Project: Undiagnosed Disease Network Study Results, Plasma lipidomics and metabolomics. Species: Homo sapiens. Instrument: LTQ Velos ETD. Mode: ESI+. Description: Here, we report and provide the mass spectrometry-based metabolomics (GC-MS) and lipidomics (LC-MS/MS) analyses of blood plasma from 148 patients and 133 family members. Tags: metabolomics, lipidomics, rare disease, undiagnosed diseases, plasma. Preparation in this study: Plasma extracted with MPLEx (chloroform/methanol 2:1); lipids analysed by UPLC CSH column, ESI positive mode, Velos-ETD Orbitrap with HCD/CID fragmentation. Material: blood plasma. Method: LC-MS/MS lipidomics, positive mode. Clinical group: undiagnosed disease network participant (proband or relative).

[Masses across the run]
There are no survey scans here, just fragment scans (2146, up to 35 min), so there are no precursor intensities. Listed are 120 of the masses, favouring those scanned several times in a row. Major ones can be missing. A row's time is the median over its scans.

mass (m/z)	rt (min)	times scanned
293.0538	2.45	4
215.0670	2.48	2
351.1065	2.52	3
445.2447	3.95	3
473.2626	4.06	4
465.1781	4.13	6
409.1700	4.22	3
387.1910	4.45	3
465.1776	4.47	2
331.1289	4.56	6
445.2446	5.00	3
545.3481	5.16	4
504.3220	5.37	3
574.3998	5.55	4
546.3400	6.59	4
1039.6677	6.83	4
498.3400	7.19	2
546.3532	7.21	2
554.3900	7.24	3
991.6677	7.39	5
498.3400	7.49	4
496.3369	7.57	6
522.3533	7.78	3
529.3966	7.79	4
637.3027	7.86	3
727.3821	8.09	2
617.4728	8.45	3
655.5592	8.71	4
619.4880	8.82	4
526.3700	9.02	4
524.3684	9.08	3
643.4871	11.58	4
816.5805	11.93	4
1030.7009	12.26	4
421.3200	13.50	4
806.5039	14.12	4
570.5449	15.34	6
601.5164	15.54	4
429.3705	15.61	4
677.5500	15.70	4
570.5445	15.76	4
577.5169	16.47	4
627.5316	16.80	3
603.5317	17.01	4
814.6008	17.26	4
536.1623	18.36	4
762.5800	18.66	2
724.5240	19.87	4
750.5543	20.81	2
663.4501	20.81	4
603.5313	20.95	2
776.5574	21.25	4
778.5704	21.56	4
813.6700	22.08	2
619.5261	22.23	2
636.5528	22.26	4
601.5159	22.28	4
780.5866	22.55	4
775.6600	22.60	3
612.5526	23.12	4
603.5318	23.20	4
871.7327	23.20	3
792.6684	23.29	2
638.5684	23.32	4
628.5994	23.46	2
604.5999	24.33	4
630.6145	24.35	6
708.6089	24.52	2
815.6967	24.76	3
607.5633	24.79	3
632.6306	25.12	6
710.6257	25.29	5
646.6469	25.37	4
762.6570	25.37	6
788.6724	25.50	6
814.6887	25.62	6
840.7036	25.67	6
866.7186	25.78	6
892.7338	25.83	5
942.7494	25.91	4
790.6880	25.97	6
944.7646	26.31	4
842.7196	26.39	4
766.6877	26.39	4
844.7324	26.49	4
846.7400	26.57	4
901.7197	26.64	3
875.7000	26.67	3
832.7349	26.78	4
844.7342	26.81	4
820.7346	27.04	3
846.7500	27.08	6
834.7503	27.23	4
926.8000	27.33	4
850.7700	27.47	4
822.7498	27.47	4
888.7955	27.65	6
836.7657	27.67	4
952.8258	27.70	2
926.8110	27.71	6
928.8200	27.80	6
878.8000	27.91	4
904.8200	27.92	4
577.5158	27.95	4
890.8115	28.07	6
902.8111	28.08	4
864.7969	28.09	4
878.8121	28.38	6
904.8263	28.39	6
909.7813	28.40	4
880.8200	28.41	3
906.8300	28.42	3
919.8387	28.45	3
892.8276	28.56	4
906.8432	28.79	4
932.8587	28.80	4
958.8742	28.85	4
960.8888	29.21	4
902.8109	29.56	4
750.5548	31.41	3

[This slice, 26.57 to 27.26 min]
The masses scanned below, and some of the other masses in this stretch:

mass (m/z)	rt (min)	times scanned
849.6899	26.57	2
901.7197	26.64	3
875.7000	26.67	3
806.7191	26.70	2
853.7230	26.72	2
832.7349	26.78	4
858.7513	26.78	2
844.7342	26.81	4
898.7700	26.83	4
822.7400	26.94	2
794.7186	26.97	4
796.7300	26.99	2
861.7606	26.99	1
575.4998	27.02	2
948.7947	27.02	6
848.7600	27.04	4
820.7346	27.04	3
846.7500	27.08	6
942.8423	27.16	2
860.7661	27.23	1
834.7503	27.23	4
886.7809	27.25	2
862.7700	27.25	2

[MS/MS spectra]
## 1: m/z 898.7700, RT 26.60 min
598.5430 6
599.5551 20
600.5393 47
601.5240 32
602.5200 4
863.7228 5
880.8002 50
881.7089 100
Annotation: Tentative composition C57H102NO6+. The selected precursor is its M+2 isotope peak.

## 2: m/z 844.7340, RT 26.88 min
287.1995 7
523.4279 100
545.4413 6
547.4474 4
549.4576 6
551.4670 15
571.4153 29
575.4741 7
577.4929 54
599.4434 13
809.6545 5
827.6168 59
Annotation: Tentative composition C53H98NO6+. Some main peaks are unassigned, so the spectrum may be mixed.

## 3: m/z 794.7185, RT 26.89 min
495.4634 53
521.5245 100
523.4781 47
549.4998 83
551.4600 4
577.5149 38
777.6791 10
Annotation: Tentative composition C49H96NO6+.

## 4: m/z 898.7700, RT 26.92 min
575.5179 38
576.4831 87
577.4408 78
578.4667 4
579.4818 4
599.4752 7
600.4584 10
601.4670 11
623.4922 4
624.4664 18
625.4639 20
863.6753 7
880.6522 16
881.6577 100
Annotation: Tentative composition C57H102NO6+. The selected precursor is its M+2 isotope peak.

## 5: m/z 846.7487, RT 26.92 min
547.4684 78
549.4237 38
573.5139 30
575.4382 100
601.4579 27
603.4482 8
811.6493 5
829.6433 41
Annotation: Ion formula C53H100NO6+; adduct and structure open. Some main peaks are unassigned, so the spectrum may be mixed.

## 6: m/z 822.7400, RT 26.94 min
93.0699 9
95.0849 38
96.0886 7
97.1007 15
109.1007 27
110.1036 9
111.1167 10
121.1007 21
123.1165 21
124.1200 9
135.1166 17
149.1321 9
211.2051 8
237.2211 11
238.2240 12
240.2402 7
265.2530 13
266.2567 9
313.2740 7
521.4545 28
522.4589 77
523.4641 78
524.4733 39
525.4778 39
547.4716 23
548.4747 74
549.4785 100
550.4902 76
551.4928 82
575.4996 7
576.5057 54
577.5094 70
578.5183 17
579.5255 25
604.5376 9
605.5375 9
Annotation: Tentative composition C51H98NO6+. The selected precursor is its M+2 isotope peak.

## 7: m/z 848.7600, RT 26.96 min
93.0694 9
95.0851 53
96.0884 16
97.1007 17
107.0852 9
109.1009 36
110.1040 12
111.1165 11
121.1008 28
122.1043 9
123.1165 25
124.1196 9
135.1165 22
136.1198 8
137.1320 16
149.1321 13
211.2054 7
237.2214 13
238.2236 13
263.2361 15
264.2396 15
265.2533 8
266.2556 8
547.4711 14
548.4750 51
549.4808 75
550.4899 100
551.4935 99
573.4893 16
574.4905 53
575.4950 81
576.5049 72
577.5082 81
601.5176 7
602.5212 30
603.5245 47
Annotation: Tentative composition C53H100NO6+. The selected precursor is its M+2 isotope peak.

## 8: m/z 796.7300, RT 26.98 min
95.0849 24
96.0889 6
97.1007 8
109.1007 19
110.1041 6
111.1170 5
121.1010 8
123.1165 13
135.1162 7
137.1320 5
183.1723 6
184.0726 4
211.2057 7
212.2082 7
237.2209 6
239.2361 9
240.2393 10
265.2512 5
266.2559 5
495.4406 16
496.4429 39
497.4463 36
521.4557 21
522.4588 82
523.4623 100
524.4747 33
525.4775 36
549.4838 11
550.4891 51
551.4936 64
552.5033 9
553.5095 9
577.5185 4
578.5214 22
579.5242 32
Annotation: Fragments with one fitting formula: 135.1162 C10H15+, 123.1165 C9H15+, 121.1010 C9H13+, 109.1007 C8H13+, 97.1007 C7H13+, 95.0849 C7H11+.

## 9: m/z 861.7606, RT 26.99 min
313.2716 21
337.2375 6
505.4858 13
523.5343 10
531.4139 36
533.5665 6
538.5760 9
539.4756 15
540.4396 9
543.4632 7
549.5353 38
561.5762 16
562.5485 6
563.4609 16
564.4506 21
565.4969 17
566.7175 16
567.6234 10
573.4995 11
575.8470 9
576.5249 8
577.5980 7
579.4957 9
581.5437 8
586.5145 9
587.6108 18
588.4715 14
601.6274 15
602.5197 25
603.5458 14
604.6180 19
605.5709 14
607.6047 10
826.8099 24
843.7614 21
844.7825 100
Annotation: Ion formula C53H101N2O6+; adduct and structure open. This ion alone may not settle the call.

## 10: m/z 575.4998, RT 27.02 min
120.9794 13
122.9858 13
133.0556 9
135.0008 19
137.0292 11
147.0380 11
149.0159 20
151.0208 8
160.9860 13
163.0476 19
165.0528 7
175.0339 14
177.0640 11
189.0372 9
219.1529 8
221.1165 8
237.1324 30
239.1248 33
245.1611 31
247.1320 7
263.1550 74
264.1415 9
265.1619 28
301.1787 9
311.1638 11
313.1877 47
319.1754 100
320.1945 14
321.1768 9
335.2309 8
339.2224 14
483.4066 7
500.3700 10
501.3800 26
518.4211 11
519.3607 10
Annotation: Ion formula C37H67O4+; adduct and structure open. This scan alone may not settle the call. Some main peaks are unassigned, so the spectrum may be mixed.

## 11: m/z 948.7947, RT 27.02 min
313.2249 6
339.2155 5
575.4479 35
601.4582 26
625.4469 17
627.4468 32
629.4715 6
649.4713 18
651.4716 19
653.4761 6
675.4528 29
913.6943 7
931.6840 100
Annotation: Tentative composition C61H106NO6+. Some main peaks are unassigned, so the spectrum may be mixed.

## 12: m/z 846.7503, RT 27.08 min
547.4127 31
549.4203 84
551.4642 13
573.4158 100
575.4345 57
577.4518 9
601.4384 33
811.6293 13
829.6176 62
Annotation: Ion formula C53H100NO6+; adduct and structure open. This scan alone may not settle the call. Some main peaks are unassigned, so the spectrum may be mixed.

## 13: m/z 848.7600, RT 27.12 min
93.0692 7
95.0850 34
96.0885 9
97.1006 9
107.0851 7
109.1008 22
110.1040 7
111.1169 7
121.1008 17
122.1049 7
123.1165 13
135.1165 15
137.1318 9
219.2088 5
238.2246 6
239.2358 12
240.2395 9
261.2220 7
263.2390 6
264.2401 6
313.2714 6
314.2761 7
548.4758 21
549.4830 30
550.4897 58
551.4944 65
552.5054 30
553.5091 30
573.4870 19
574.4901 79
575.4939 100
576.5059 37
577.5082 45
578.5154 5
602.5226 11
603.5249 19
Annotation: Tentative composition C53H100NO6+. The selected precursor is its M+2 isotope peak.

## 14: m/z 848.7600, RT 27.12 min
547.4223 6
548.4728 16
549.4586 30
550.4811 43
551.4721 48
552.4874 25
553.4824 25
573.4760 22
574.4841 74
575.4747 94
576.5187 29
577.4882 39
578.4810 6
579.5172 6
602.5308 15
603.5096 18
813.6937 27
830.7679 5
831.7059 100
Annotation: Tentative composition C53H100NO6+. The selected precursor is its M+2 isotope peak.

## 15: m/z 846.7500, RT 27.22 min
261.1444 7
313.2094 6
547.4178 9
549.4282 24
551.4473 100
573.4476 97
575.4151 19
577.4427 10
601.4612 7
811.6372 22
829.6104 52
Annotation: Tentative composition C53H100NO6+. Some main peaks are unassigned, so the spectrum may be mixed.

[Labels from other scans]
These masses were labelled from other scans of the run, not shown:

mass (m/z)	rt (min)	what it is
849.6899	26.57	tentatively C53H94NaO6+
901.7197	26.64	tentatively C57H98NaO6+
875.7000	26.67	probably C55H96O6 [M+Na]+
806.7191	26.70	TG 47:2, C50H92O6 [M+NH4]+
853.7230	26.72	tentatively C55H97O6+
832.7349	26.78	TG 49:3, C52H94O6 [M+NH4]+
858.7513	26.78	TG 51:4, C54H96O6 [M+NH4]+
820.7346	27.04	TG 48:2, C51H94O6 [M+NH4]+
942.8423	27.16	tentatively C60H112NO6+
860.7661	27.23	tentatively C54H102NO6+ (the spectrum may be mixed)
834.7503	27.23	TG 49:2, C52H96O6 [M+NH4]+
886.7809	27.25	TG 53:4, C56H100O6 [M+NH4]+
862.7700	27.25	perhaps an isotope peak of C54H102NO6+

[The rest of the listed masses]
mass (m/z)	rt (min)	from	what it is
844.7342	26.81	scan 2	tentatively C53H98NO6+ (the spectrum may be mixed)
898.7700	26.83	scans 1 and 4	perhaps an isotope peak of C57H102NO6+
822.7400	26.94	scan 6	perhaps an isotope peak of C51H98NO6+
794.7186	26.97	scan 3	tentatively C49H96NO6+
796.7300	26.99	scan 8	no label
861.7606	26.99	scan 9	probably C53H101N2O6+
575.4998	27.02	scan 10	probably C37H67O4+ (the spectrum may be mixed)
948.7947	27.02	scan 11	tentatively C61H106NO6+ (the spectrum may be mixed)
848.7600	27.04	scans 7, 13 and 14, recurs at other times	perhaps an isotope peak of C53H100NO6+ (perhaps background, or a peak's tail)
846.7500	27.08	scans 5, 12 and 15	probably C53H100NO6+ (the spectrum may be mixed)